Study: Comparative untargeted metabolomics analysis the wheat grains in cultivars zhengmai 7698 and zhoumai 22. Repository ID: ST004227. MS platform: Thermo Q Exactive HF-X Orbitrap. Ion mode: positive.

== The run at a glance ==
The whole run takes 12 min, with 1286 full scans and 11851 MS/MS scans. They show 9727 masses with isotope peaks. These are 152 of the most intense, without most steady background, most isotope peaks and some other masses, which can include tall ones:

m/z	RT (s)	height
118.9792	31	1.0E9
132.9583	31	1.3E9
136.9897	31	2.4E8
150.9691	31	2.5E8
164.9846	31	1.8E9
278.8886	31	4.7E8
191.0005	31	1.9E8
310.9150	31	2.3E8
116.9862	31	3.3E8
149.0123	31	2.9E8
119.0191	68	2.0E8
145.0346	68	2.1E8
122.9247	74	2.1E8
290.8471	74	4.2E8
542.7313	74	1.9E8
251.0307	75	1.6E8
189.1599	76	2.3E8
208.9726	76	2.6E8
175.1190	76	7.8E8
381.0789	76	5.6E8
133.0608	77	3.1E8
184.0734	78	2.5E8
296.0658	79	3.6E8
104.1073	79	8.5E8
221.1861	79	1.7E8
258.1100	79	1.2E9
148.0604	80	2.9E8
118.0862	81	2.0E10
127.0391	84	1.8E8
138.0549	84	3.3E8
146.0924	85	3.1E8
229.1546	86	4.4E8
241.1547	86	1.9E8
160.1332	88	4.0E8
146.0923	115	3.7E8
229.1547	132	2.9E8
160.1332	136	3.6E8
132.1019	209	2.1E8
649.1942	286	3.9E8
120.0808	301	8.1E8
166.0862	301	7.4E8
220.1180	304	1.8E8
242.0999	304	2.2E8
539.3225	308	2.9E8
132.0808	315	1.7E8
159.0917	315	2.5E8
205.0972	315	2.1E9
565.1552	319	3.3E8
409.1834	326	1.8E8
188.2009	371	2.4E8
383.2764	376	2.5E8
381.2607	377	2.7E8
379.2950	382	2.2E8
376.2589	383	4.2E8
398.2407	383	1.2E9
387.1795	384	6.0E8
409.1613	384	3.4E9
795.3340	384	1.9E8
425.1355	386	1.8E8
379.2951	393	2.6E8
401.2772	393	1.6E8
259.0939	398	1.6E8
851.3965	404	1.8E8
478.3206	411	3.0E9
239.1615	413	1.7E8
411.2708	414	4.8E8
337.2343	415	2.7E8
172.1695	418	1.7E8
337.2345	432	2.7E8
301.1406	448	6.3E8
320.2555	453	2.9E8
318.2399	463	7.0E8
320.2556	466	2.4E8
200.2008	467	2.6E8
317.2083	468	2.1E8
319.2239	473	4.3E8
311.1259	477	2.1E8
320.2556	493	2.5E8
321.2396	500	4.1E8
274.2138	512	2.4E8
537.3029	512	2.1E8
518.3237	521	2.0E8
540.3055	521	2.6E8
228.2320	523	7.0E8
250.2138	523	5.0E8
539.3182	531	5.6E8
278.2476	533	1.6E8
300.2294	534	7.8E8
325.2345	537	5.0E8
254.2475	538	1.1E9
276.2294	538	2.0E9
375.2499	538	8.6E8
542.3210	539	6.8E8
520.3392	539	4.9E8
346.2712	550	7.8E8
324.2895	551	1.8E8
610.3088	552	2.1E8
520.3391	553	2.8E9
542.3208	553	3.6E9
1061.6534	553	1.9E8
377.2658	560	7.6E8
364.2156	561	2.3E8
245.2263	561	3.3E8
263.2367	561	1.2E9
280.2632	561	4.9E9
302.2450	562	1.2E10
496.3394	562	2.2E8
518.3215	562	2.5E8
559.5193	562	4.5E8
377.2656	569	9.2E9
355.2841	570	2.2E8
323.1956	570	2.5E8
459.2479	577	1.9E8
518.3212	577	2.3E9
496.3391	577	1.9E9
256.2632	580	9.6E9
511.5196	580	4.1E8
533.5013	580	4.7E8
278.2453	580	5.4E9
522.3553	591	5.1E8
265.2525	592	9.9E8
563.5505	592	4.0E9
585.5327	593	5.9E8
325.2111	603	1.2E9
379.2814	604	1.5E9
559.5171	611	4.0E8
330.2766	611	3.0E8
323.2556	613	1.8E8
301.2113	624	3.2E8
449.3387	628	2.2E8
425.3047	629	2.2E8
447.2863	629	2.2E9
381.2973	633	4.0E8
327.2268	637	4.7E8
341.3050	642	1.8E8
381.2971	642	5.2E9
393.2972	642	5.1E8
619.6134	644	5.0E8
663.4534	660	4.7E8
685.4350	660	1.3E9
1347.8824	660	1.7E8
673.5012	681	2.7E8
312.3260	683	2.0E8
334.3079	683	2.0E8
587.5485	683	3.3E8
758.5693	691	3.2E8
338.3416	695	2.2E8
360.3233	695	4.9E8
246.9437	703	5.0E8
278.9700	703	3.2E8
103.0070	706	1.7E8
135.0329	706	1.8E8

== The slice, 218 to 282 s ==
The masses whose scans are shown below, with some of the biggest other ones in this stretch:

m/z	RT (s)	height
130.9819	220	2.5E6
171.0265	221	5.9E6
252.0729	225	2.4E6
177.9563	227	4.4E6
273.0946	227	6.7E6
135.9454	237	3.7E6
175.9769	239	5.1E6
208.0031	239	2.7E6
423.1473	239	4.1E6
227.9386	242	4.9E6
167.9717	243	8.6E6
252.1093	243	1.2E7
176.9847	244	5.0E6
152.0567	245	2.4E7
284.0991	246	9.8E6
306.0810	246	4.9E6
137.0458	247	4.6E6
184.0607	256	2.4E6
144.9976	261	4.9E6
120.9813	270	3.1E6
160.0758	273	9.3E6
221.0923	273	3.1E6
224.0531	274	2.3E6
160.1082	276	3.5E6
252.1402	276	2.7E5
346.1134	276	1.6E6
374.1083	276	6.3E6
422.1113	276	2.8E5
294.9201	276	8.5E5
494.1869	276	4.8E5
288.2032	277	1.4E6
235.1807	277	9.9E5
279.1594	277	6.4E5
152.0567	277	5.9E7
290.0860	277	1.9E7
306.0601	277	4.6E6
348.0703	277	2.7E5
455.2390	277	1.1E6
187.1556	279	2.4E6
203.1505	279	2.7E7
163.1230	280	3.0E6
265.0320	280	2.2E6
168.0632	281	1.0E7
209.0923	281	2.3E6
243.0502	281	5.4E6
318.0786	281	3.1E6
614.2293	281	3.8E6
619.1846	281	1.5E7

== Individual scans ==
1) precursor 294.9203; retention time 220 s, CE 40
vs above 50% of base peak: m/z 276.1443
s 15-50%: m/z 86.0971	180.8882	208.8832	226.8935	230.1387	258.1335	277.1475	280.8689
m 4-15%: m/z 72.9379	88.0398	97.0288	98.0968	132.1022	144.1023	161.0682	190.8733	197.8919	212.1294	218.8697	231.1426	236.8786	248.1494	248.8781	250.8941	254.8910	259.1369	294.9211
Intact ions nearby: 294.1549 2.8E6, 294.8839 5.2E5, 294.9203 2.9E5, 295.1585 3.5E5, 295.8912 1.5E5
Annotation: Reads as inorganic or metal-containing ion. A better scan would help confirm this. Estimated probability 0.78. The spectrum may be mixed.

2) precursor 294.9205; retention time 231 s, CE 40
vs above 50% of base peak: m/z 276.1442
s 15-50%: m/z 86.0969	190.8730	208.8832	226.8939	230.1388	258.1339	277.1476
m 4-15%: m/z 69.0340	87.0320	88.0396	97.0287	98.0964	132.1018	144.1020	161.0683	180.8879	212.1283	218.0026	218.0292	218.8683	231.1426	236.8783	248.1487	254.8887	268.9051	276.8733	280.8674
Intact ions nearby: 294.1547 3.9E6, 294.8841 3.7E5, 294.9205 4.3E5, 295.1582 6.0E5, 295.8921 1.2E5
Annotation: Reads as inorganic or metal-containing ion. A better scan would help confirm this. Estimated probability 0.78. The spectrum may be mixed.

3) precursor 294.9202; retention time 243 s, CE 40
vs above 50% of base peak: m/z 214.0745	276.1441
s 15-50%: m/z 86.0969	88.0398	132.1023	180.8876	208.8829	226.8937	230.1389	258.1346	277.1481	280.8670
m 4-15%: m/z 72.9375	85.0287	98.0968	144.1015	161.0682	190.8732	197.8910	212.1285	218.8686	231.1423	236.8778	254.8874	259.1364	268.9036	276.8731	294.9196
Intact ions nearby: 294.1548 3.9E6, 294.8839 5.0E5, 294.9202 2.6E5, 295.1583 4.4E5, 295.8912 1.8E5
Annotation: Reads as inorganic or metal-containing ion. A better scan would help confirm this. Estimated probability 0.78. The spectrum may be mixed.

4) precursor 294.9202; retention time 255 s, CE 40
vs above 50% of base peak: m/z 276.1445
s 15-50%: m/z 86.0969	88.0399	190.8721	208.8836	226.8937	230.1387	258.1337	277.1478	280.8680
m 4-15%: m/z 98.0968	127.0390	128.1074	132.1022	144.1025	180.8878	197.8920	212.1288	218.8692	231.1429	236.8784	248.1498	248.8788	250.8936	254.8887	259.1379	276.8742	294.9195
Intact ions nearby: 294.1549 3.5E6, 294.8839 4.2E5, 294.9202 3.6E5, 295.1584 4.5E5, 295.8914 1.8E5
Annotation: Reads as inorganic or metal-containing ion. A better scan would help confirm this. Estimated probability 0.78. The spectrum may be mixed.

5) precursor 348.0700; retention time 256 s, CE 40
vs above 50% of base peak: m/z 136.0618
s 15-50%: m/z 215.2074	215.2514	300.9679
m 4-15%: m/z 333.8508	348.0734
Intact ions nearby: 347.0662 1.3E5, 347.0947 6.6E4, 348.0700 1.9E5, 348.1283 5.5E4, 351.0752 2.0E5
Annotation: Ion formula probably C10H15N5O7P+. Estimated probability 0.54.
Fragment ions: 136.0618 = C5H6N5+ | 348.0734 = precursor
Possible structures for C10H14N5O7P [M+H]+ (probability): 2'-Adenylic acid, Nc1ncnc2c1ncn2C1OC(CO)C(O)C1OP(=O)(O)O 0.28 | something else 0.72

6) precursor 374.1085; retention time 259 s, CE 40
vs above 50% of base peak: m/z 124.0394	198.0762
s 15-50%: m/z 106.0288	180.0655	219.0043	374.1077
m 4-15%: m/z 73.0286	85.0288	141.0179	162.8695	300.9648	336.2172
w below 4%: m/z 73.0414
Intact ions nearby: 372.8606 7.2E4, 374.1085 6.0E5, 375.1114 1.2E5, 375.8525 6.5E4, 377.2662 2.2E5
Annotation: C15H20NO10+; most likely C15H19NO10 as [M+H]+. No structure assigned. Estimated probability 0.95.
Fragment ions: 73.0286 = C3H5O2+ | 85.0288 = C4H5O2+ | 106.0288 = C6H4NO+ | 124.0394 = C6H6NO2+ | 141.0179 = C6H5O4+ | 180.0655 = C9H10NO3+ | 198.0762 = C9H12NO4+ | 374.1077 = precursor
Possible structures for C15H19NO10 [M+H]+ (probability): O=C(OCC(O)COC1OC(C(=O)O)C(O)C(O)C1O)c1cccnc1 (in silico) 0.15 | O=C(OCC(CO)OC1OC(C(=O)O)C(O)C(O)C1O)c1cccnc1 (in silico) 0.06 | something else 0.79

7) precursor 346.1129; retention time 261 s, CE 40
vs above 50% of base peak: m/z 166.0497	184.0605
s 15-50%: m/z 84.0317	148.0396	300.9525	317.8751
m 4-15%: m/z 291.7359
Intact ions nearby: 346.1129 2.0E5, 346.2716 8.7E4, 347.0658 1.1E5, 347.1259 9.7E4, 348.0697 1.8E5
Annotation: C14H20NO9+; most likely C14H19NO9 as [M+H]+. No structure assigned. Estimated probability 0.96.
Fragment ions: 148.0396 = C8H6NO2+ | 166.0497 = C8H8NO3+ | 184.0605 = C8H10NO4+

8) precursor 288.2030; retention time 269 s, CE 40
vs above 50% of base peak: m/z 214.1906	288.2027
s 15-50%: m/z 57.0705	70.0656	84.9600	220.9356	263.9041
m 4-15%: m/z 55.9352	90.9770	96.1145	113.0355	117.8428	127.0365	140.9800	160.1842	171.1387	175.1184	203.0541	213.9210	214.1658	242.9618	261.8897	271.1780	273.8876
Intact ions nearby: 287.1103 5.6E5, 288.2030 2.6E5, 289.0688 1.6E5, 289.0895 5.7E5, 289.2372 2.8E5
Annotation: Ion formula probably C12H26N5O3+. A better scan would help confirm this. The spectrum may be mixed.

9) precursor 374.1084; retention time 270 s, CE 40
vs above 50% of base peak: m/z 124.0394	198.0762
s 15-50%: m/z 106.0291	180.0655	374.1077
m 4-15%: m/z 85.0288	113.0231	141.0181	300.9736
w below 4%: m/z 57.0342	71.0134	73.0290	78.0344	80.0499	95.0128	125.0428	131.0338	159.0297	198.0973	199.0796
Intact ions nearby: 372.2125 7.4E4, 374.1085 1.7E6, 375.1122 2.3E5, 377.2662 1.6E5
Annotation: Ion formula C15H20NO10+; adduct and structure open. Estimated probability 1.00. Likely class: Organooxygen compounds.
Fragment ions: 85.0288 = C4H5O2+ | 106.0291 = C6H4NO+ | 113.0231 = C5H5O3+ | 124.0394 = C6H6NO2+ | 141.0181 = C6H5O4+ | 180.0655 = C9H10NO3+ | 198.0762 = C9H12NO4+ | 374.1077 = precursor

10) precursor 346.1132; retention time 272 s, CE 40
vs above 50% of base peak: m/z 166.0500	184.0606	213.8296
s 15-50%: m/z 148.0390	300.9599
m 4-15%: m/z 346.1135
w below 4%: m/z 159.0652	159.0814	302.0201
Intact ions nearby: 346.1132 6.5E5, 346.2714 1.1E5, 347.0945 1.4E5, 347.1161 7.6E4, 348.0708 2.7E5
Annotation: C14H20NO9+; most likely C14H19NO9 as [M+H]+. No structure assigned. Estimated probability 0.96.
Fragment ions: 148.0390 = C8H6NO2+ | 166.0500 = C8H8NO3+ | 184.0606 = C8H10NO4+ | 346.1135 = precursor

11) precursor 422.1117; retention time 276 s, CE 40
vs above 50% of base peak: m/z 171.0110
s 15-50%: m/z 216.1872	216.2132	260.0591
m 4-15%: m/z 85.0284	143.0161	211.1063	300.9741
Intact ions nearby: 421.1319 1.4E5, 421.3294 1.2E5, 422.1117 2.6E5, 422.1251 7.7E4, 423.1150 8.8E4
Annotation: C16H24NO10S+; most likely C16H23NO10S as [M+H]+. No structure assigned. Estimated probability 0.91.
Fragment ions: 85.0284 = C4H5O2+ | 143.0161 = C6H7O2S+ | 171.0110 = C7H7O3S+ | 260.0591 = C10H14NO5S+

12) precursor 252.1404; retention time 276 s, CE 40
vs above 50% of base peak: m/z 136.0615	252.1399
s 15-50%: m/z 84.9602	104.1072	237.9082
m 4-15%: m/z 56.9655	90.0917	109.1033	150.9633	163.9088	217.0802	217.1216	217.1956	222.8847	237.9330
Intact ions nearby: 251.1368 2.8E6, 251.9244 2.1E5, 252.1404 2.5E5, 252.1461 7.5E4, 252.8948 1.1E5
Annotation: Small ions: 90.0917 C4H12NO+. The spectrum may be mixed.

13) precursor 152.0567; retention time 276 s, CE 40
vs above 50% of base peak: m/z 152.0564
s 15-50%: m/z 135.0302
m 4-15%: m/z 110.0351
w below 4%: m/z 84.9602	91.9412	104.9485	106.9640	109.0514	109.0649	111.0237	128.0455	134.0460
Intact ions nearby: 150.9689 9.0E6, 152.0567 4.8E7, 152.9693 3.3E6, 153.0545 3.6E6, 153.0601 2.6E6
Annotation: guanine, C5H5N5O, [M+H]+, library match (level 2). SMILES Nc1nc(O)c2[nH]cnc2n1.
Fragment ions: 109.0514 = C4H5N4+ | 110.0351 = C4H4N3O+ | 134.0460 = C5H4N5+ | 135.0302 = C5H3N4O+ | 152.0564 = precursor

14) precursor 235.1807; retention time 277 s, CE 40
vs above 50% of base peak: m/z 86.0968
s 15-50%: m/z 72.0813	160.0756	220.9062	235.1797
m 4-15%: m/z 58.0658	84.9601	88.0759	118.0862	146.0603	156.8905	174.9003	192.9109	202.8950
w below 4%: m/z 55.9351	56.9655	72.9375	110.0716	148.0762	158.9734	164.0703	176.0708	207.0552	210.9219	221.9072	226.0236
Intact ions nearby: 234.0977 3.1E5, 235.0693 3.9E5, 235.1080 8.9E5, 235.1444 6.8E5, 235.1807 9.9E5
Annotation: C14H23N2O+; most likely C14H22N2O as [M+H]+. No structure assigned. Estimated probability 0.89. The spectrum may be mixed.
Fragment ions: 58.0658 = C3H8N+ | 72.0813 = C4H10N+ | 86.0968 = C5H12N+ | 88.0759 = C4H10NO+ | 235.1797 = precursor

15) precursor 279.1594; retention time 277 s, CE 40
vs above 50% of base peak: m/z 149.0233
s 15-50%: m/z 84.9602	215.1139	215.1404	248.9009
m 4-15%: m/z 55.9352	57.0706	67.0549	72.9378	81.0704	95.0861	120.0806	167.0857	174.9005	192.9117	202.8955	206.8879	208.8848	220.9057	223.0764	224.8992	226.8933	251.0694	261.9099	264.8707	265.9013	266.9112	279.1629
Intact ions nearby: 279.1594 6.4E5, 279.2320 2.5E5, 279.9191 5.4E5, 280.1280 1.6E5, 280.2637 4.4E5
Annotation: Ion formula C16H23O4+; adduct and structure open. Estimated probability 0.97. Likely class: Benzene and substituted derivatives.
Fragment ions: 57.0706 = C4H9+ | 67.0549 = C5H7+ | 81.0704 = C6H9+ | 95.0861 = C7H11+ | 149.0233 = C8H5O3+ | 167.0857 = C13H11+ | 279.1629 = precursor
Possible structures for C16H22O4 [M+H]+ (probability): Dibutyl phthalate, CCCCOC(=O)c1ccccc1C(=O)OCCCC 0.26 | Diisobutyl phthalate, CC(C)COC(=O)c1ccccc1C(=O)OCC(C)C 0.06 | 2-Methyl butyl propyl phthalate, CCCOC(=O)c1ccccc1C(=O)OCC(C)CC 0.05 | Octyl hydrogen phthalate, CCCCCCCCOC(=O)c1ccccc1C(=O)O 0.04 | something else 0.59

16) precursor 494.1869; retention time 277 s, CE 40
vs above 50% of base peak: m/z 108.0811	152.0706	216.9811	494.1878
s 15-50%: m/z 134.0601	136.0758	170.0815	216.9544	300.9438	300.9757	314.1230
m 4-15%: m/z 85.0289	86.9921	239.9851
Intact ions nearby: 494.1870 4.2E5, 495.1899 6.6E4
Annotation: Ion formula probably C20H32NO13+. Estimated probability 0.70.
Fragment ions: 85.0289 = C4H5O2+ | 108.0811 = C7H10N+ | 134.0601 = C8H8NO+ | 136.0758 = C8H10NO+ | 152.0706 = C8H10NO2+ | 170.0815 = C8H12NO3+ | 314.1230 = C14H20NO7+ | 494.1878 = precursor
Possible structures for C20H31NO13 [M+H]+ (probability): Cc1ncc(COC2OC(CO)C(OC3OC(CO)C(O)C(O)C3O)C(O)C2O)c(CO)c1O 0.34 | Cc1ncc(CO)c(COC2OC(COC3OC(CO)C(O)C(O)C3O)C(O)C(O)C2O)c1O 0.13 | Cc1ncc(COC2(COC3(CO)OC(CO)C(O)C3O)OC(CO)C(O)C2O)c(CO)c1O 0.11 | something else 0.42

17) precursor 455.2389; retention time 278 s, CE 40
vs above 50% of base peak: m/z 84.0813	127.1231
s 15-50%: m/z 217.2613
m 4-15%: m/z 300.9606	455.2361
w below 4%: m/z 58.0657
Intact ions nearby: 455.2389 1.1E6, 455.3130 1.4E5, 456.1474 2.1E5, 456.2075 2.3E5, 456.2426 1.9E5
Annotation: Formula candidates: C22H35N2O8+, score 0.56. If right, neutral C22H34N2O8, [M+H]+. If C22H35N2O8+: fragment formulas: 127.1231 C7H15N2+, 84.0813 C5H10N+.

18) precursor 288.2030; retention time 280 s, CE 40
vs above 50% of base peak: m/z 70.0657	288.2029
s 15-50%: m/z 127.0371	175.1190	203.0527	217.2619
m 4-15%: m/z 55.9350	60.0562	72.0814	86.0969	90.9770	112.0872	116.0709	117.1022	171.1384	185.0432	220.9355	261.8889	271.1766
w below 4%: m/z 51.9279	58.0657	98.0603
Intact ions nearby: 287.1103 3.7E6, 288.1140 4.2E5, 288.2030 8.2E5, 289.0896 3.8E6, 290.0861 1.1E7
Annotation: [M+H]+ of C12H25N5O3; a weak lead is CCC(C)C(NC(=O)C(N)CCCN=C(N)N)C(=O)O or something close to it. Estimated probability 0.58.
Fragment ions: 58.0657 = C3H8N+ | 70.0657 = C4H8N+ | 72.0814 = C4H10N+ | 86.0969 = C5H12N+ | 98.0603 = C5H8NO+ | 112.0872 = C5H10N3+ | 116.0709 = C5H10NO2+ | 117.1022 = C5H13N2O+ | 127.0371 = C4H5N3O2+• | 175.1190 = C6H15N4O2+ | 271.1766 = C12H23N4O3+ | 288.2029 = precursor

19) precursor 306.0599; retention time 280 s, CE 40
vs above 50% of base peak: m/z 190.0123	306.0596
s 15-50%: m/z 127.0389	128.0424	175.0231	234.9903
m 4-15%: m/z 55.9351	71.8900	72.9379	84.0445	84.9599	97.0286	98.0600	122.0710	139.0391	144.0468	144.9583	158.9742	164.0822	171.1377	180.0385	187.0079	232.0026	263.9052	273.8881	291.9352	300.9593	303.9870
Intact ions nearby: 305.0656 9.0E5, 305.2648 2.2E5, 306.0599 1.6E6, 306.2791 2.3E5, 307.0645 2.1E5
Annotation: Likely Adenosine, Nc1ncnc2c1ncn2C1OC(CO)C(O)C1O or a close isomer (C10H13N5O4, [M+K]+). This ion alone may not settle the call. Estimated probability 0.76.
Fragment ions: 84.0445 = C4H6NO+ | 97.0286 = C5H5O2+ | 98.0600 = C5H8NO+ | 122.0710 = C6H8N3+ | 164.0822 = C8H10N3O+ | 190.0123 = C5H5KN5O+ | 306.0596 = precursor

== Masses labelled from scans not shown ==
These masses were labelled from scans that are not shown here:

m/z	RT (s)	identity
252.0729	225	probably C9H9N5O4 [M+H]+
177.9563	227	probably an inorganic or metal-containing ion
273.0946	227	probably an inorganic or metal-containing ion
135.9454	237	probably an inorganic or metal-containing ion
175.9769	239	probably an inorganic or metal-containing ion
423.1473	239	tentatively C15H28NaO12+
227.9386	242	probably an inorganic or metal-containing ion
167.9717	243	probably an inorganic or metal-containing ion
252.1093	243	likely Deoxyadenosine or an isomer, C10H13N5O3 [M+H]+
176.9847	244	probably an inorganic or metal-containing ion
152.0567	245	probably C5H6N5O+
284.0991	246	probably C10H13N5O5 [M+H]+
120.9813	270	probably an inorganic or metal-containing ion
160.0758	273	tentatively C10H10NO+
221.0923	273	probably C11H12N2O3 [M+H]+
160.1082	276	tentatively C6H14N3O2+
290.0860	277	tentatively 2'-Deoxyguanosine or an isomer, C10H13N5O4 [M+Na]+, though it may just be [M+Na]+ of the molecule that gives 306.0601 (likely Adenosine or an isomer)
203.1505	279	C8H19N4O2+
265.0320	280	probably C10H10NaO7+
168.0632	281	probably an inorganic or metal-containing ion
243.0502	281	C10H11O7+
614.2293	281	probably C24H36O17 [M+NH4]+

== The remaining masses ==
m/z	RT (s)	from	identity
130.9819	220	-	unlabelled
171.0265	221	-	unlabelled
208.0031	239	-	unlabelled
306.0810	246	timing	probably [M+Na]+ of the molecule that gives 284.0991 (C10H13N5O5)
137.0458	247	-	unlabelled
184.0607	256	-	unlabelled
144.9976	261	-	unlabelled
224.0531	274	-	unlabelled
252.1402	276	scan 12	unlabelled
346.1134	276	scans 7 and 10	probably C14H19NO9 [M+H]+
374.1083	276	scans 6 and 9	probably C15H19NO10 [M+H]+
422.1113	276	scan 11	probably C16H23NO10S [M+H]+
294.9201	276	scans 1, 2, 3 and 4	probably an inorganic or metal-containing ion
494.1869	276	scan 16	tentatively C20H32NO13+
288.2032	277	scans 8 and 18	tentatively CCC(C)C(NC(=O)C(N)CCCN=C(N)N)C(=O)O or an isomer, C12H25N5O3 [M+H]+
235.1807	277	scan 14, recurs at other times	probably C14H22N2O [M+H]+ (the spectrum may be mixed) (perhaps background, or a peak's tail)
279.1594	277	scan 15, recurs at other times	C16H23O4+ (perhaps background, or a peak's tail)
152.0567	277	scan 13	putatively guanine, C5H5N5O [M+H]+
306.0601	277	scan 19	likely Adenosine or an isomer, C10H13N5O4 [M+K]+
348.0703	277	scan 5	tentatively C10H15N5O7P+
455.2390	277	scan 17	unlabelled
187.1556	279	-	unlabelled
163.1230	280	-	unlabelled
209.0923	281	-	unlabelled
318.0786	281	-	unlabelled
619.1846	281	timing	probably [M+Na]+ of the molecule that gives 614.2293 (C24H36O17)

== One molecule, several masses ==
- At 246 s, 2 masses probably come from one molecule, C10H13N5O5: 284.0991 [M+H]+ and 306.0810 [M+Na]+.
- At 281 s, 2 masses probably come from one molecule, C24H36O17: 614.2293 [M+NH4]+ and 619.1846 [M+Na]+.